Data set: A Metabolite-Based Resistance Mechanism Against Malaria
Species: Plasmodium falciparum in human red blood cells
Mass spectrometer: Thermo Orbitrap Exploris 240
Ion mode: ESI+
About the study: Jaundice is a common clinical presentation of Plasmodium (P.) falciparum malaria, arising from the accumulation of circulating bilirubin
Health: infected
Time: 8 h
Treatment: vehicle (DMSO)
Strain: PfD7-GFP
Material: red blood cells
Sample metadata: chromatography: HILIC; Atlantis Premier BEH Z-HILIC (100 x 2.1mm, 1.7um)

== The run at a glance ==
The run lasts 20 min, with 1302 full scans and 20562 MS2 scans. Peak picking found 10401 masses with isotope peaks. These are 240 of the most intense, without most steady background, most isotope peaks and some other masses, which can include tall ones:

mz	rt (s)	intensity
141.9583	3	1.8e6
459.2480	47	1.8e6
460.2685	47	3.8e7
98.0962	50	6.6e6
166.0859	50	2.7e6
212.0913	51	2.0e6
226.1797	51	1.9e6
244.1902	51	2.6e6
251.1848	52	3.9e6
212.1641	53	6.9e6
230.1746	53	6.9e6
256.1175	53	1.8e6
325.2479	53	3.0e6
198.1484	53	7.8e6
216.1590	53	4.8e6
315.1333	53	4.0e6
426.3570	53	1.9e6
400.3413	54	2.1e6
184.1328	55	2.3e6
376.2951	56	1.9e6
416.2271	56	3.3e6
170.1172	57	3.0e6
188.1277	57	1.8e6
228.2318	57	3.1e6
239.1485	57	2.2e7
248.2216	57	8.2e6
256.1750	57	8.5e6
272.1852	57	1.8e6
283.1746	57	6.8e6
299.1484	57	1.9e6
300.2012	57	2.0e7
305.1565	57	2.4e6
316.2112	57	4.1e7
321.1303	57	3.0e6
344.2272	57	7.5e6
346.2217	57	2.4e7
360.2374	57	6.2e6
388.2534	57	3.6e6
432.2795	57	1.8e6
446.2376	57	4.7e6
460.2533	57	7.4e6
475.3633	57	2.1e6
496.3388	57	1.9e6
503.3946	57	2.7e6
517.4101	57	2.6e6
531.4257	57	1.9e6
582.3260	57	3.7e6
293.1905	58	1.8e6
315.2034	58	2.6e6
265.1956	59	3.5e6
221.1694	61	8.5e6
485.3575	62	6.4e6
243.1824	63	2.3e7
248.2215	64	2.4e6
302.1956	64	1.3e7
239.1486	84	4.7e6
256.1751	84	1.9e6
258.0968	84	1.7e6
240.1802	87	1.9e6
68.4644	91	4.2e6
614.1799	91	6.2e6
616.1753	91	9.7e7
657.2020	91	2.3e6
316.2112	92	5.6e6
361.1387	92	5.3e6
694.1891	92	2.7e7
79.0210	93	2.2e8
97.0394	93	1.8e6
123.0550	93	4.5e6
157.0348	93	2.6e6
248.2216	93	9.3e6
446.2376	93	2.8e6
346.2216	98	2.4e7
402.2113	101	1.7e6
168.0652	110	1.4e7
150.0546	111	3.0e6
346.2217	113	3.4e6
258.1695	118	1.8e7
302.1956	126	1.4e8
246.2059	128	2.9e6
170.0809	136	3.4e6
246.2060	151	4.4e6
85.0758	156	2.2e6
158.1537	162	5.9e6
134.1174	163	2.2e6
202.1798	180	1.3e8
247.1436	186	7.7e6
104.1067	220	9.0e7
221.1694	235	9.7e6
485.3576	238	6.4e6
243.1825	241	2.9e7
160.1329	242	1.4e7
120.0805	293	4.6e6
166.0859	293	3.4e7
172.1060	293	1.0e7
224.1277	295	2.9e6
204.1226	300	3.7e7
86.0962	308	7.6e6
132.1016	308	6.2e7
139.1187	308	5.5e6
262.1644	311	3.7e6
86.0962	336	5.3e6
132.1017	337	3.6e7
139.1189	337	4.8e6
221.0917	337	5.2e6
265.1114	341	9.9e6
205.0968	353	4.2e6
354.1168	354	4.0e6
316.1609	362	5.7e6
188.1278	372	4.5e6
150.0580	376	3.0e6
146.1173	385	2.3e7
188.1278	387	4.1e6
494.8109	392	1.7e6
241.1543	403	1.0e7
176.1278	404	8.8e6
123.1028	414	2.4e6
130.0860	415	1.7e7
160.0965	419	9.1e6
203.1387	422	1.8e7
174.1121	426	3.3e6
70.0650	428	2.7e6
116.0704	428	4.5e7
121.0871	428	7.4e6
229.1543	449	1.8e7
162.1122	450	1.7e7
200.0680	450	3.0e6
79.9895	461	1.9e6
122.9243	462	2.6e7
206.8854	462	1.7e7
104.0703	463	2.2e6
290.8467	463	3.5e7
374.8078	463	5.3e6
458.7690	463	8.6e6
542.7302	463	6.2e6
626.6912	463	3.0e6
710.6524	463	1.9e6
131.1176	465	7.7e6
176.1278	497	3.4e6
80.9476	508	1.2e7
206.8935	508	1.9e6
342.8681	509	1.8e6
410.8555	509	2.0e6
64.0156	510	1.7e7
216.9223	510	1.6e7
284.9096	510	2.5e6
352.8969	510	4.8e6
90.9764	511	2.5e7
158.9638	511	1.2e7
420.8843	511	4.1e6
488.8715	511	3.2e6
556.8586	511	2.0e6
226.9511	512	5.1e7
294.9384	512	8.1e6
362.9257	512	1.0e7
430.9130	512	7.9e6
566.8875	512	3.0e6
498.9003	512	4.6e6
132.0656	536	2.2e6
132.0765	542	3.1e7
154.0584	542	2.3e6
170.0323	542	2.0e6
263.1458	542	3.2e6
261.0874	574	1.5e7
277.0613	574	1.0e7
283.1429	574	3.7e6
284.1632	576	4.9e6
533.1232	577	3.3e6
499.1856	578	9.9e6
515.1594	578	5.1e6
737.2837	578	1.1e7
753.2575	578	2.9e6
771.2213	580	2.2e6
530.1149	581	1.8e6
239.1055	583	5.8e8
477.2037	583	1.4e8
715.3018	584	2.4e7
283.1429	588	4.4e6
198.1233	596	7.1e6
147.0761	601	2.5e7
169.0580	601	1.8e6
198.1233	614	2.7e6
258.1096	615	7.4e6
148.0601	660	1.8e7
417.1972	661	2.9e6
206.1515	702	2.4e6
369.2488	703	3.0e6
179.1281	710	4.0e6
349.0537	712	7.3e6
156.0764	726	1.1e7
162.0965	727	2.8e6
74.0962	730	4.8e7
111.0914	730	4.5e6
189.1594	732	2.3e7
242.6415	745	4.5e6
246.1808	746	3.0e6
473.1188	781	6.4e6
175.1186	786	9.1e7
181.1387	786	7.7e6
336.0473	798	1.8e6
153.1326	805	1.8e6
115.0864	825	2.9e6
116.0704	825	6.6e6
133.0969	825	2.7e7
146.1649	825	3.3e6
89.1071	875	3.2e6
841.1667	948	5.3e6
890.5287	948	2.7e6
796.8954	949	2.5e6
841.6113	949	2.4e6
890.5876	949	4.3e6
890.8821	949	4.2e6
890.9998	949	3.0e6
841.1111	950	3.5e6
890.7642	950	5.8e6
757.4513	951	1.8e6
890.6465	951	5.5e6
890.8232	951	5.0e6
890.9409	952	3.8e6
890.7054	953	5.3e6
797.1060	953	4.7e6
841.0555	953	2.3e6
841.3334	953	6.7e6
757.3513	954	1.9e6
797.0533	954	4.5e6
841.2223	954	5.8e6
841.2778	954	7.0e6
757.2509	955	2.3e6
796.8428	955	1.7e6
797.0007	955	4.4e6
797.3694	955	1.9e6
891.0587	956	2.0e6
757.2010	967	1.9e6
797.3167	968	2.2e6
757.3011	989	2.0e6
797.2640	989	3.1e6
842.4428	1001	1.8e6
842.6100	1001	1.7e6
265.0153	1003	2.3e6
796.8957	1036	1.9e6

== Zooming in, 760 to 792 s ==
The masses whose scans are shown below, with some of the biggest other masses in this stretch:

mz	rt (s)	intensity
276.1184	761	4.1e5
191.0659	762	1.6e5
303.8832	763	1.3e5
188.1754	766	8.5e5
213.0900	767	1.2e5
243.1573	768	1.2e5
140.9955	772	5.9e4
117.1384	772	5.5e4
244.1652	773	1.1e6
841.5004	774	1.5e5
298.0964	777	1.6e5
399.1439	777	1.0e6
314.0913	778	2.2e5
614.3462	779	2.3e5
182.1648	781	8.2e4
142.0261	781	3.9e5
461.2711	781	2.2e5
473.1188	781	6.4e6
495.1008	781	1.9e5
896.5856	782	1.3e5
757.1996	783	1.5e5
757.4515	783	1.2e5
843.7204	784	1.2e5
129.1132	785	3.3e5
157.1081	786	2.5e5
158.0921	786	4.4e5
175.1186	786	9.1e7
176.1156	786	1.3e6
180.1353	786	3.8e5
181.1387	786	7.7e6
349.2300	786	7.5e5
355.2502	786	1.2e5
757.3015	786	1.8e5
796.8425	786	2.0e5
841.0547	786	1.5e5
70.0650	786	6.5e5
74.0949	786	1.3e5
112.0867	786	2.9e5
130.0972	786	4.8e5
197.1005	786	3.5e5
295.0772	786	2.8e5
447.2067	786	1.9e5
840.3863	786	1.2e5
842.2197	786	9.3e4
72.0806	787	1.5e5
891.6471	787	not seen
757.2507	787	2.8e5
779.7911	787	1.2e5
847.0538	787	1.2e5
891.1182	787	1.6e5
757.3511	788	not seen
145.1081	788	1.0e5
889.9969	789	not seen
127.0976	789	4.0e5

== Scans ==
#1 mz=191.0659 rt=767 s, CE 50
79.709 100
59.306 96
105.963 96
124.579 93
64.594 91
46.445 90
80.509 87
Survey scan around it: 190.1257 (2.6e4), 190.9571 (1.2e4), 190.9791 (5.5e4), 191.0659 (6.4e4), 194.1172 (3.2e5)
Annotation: The ion is C6H11N2O5+. This scan alone may not settle the call. Much of the strong signal is not assigned to this ion. The spectrum may be mixed.

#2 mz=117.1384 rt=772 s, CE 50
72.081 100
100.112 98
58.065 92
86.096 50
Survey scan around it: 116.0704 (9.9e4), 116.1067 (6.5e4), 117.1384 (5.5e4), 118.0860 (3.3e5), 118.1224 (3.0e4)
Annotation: Likely formula C6H16N2 ([M+H]+, ion C6H17N2+). Estimated probability 0.73. Class: Organonitrogen compounds.
Assigned peaks: 58.065: C3H8N+ (loss of C3H9N); 72.081: C4H10N+ (loss of C2H7N); 86.096: C5H12N+ (loss of CH5N); 100.112: C6H14N+ (loss of NH3)

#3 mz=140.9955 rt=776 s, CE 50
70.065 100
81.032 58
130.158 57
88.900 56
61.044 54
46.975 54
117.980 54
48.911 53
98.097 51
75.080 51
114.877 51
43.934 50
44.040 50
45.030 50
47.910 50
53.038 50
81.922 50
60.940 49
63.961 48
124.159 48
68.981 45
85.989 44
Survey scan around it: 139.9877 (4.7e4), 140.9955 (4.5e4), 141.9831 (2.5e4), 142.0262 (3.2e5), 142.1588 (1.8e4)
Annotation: Reads as inorganic or metal-containing ion. This scan alone may not settle the call. Estimated probability 0.78. The spectrum may be mixed.

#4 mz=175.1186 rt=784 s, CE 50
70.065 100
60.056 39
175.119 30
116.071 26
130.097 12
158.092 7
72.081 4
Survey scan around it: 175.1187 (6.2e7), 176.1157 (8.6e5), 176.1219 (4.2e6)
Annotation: Putatively Arginine (C6H14N4O2, [M+H]+): N=C(N)NCCCC(N)C(=O)O. (Carboxylic acids and derivatives).
Assigned peaks: 70.065: C4H8N+ (loss of C2H7N3O2); 72.081: C4H10N+ (loss of C2H5N3O2); 116.071: C5H10NO2+ (piece *CCCC(N)C(=O)O); 130.097: C5H12N3O+ (loss of CH3NO); 158.092: C6H12N3O2+ (loss of NH3); 175.119: C6H15N4O2+ precursor

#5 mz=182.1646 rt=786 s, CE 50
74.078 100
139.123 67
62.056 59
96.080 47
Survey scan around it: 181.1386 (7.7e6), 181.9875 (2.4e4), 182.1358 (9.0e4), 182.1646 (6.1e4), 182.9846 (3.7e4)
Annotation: Best ion formula, uncertain: C10H20N3+. This scan alone may not settle the call. Much of the strong signal is not assigned to this ion. The spectrum may be mixed.

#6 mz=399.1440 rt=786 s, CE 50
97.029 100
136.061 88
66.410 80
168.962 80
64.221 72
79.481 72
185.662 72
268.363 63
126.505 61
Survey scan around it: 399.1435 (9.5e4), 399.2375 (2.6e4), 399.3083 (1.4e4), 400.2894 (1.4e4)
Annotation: Best ion formula, uncertain: C15H23N6O5S+. Much of the strong signal is not assigned to this ion.

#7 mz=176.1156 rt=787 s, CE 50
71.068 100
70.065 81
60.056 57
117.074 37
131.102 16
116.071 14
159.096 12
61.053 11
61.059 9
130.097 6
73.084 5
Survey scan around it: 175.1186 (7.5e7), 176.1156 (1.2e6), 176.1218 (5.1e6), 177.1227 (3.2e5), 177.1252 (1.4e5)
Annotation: Fragments with one fitting formula: 130.097 C5H12N3O+, 116.071 C5H10NO2+, 70.065 C4H8N+. The spectrum may be mixed.

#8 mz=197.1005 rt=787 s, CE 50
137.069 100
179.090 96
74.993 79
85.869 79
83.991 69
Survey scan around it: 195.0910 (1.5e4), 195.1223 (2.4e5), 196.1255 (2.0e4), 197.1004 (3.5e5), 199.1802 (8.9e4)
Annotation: Elutes with scan 4, and together they fit one molecule, C6H14N4O2, as [M+H]+ there and [M+Na]+ here. The ion is then C6H14N4NaO2+.

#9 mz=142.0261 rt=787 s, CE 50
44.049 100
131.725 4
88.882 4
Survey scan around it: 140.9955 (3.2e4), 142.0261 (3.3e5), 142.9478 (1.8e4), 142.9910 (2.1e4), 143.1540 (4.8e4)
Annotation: Likely Ethanolamine phosphate, NCCOP(=O)(O)O (C2H8NO4P, [M+H]+). This scan alone may not settle the call. Estimated probability 0.71.
Candidates for C2H8NO4P [M+H]+, with the chance of each: Ethanolamine phosphate, NCCOP(=O)(O)O, p=0.71; other, p=0.29
Assigned peaks: 44.049: C2H6N+ (loss of H3PO4)

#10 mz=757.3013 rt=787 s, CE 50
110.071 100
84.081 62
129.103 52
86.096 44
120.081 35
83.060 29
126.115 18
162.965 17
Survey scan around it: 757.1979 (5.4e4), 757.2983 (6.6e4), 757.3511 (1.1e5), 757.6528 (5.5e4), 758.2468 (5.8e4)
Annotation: Fragments with one fitting formula: 129.103 C6H13N2O+, 110.071 C5H8N3+, 86.096 C5H12N+, 84.081 C5H10N+. The spectrum may be mixed.

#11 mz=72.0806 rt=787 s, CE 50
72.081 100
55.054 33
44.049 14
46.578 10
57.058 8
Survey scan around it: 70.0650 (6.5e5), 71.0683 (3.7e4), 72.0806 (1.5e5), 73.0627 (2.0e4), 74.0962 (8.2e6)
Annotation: Likely formula C4H9N ([M+H]+, ion C4H10N+). Estimated probability 0.90.
Candidates, with the chance of each: Pyrrolidine, C1CCNC1 as [M+H]+, p=0.21; 1-amino-2-methylpropan-2-ol, CC(C)(O)CN as [M+H-H2O]+, p=0.05; other, p=0.74
Assigned peaks: 44.049: C2H6N+ (loss of C2H4); 55.054: C4H7+ (loss of NH3); 72.081: C4H10N+ precursor

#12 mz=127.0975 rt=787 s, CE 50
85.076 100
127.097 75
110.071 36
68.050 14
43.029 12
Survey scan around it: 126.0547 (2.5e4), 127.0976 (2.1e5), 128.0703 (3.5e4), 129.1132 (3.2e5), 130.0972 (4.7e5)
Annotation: Likely formula C5H10N4 ([M+H]+, ion C5H11N4+). Estimated probability 0.87. Class: Organonitrogen compounds.
Candidates for C5H10N4 [M+H]+, with the chance of each: 2-(3-cyanopropyl)guanidine, N#CCCCN=C(N)N, p=0.49; 5,6-dihydro-1H-pyridazine-2-carboximidamide, N=C(N)N1C=CCCN1, p=0.04; other, p=0.47
Assigned peaks: 68.050: C4H6N+ (loss of CH5N3); 85.076: C4H9N2+ (loss of CH2N2); 110.071: C5H8N3+ (loss of NH3); 127.097: C5H11N4+ precursor

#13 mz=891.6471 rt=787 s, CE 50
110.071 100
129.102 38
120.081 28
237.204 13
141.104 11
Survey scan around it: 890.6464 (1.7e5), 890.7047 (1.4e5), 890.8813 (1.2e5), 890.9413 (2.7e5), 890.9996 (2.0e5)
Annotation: Fragments with one fitting formula: 129.102 C6H13N2O+, 120.081 C8H10N+, 110.071 C5H8N3+.

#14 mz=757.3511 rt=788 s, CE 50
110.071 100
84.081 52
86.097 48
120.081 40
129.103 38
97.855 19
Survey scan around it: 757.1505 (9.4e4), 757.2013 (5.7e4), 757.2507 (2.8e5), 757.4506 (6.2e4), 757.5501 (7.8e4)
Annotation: Fragments with one fitting formula: 110.071 C5H8N3+, 86.097 C5H12N+, 84.081 C5H10N+.

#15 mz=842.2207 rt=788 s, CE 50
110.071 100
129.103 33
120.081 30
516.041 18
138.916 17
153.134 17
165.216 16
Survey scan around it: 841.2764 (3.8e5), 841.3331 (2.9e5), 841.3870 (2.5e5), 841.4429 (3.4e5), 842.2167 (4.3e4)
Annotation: Fragments with one fitting formula: 120.081 C8H10N+, 110.071 C5H8N3+. The spectrum may be mixed.

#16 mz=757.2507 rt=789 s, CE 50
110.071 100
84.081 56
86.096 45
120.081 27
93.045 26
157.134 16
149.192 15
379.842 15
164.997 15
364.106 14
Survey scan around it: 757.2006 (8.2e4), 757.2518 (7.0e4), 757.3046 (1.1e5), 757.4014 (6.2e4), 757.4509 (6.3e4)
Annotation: Fragments with one fitting formula: 157.134 C8H17N2O+, 120.081 C8H10N+, 110.071 C5H8N3+, 93.045 C5H5N2+, 86.096 C5H12N+, 84.081 C5H10N+. The spectrum may be mixed.

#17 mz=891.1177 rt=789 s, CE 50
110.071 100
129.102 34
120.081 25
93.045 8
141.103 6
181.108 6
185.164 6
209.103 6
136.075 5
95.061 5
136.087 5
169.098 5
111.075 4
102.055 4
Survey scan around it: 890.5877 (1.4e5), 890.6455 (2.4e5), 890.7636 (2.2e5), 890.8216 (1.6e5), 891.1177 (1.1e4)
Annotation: Fragments with one fitting formula: 136.075 C8H10NO+, 129.102 C6H13N2O+, 120.081 C8H10N+, 110.071 C5H8N3+, 93.045 C5H5N2+. The spectrum may be mixed.

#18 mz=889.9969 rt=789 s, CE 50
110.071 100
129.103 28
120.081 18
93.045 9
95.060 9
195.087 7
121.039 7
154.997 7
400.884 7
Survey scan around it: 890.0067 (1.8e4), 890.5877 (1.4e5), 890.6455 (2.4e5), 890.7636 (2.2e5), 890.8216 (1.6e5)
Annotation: Fragments with one fitting formula: 129.103 C6H13N2O+, 110.071 C5H8N3+, 95.060 C5H7N2+, 93.045 C5H5N2+.

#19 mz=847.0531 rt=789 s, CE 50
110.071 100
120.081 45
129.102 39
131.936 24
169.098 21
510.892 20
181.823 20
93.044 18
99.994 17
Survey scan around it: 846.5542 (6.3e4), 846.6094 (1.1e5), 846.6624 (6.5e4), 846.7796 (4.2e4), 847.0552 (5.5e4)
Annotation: Fragments with one fitting formula: 129.102 C6H13N2O+, 120.081 C8H10N+, 110.071 C5H8N3+, 93.044 C5H5N2+. The spectrum may be mixed.

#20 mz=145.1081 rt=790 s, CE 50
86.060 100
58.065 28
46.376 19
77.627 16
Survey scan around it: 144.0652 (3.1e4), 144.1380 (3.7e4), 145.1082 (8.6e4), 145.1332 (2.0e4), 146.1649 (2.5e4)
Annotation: Likely formula C5H12N4O ([M+H]+, ion C5H13N4O+). This scan alone may not settle the call. Estimated probability 0.79.
Candidates for C5H12N4O [M+H]+, with the chance of each: 4-guanidinobutanamide, NC(=O)CCCN=C(N)N, p=0.16; N-[3-(diaminomethylideneamino)propyl]formamide, NC(N)=NCCCNC=O, p=0.16; other, p=0.68
Assigned peaks: 58.065: C3H8N+ (loss of C2H5N3O); 86.060: C4H8NO+ (loss of CH5N3)

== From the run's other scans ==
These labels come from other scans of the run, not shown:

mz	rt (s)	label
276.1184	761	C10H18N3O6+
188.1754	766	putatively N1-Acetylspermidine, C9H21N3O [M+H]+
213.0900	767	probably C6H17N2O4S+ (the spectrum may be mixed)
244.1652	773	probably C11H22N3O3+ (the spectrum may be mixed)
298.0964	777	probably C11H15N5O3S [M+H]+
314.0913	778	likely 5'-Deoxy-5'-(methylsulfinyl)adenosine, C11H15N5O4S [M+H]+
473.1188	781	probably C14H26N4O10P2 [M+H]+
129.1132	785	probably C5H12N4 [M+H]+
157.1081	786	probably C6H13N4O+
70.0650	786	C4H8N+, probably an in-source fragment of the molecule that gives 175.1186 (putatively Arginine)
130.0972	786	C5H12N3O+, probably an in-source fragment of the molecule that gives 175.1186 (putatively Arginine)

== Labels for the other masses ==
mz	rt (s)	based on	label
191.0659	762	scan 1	probably C6H11N2O5+ (the spectrum may be mixed)
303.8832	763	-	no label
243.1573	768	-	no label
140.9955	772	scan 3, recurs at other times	probably an inorganic or metal-containing ion (perhaps background, or a peak's tail)
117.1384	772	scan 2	probably C6H16N2 [M+H]+
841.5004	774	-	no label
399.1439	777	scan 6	tentatively C15H23N6O5S+ (the spectrum may be mixed)
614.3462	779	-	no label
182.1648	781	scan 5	tentatively C10H20N3+ (the spectrum may be mixed)
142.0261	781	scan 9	likely Ethanolamine phosphate, C2H8NO4P [M+H]+
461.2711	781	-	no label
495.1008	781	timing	probably [M+Na]+ of the molecule that gives 473.1188 (C14H26N4O10P2)
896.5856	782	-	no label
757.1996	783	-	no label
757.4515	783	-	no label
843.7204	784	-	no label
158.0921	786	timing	probably [M+H-NH3]+ of the molecule that gives 175.1186 (putatively Arginine)
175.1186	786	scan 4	putatively Arginine, C6H14N4O2 [M+H]+
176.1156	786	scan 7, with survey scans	probably an isotope peak of 175.1186
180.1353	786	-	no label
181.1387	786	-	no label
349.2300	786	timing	probably [2M+H]+ of the molecule that gives 175.1186 (putatively Arginine)
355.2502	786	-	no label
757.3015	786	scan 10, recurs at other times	no label (perhaps background, or a peak's tail)
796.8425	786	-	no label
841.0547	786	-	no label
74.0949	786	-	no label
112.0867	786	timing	probably [M+H-NH3]+ of the molecule that gives 129.1132 (C5H12N4)
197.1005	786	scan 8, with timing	probably [M+Na]+ of the molecule that gives 175.1186 (putatively Arginine)
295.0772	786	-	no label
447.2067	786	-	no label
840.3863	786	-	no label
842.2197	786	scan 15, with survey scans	probably an isotope peak of 841.7233
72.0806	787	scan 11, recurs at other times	probably C4H9N [M+H]+ (perhaps background, or a peak's tail)
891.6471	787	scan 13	no label
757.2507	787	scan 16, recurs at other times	no label (perhaps background, or a peak's tail)
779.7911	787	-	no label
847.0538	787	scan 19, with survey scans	probably an isotope peak of 846.7200
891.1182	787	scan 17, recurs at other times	no label (perhaps background, or a peak's tail)
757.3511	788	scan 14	no label
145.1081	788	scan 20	probably C5H12N4O [M+H]+
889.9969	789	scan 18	no label
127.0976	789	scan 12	probably C5H10N4 [M+H]+

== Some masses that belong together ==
- At 781 s, 2 masses probably come from one molecule, C14H26N4O10P2: 473.1188 [M+H]+ and 495.1008 [M+Na]+.
- At 785 s, 2 masses probably come from one molecule, C5H12N4: 129.1132 [M+H]+ and 112.0867 [M+H-NH3]+.
- At 786 s, 6 masses probably come from one molecule, putatively Arginine (C6H14N4O2): 175.1186 [M+H]+, 197.1005 [M+Na]+, 349.2300 [2M+H]+, 158.0921 [M+H-NH3]+, 70.0650 fragment and 130.0972 fragment.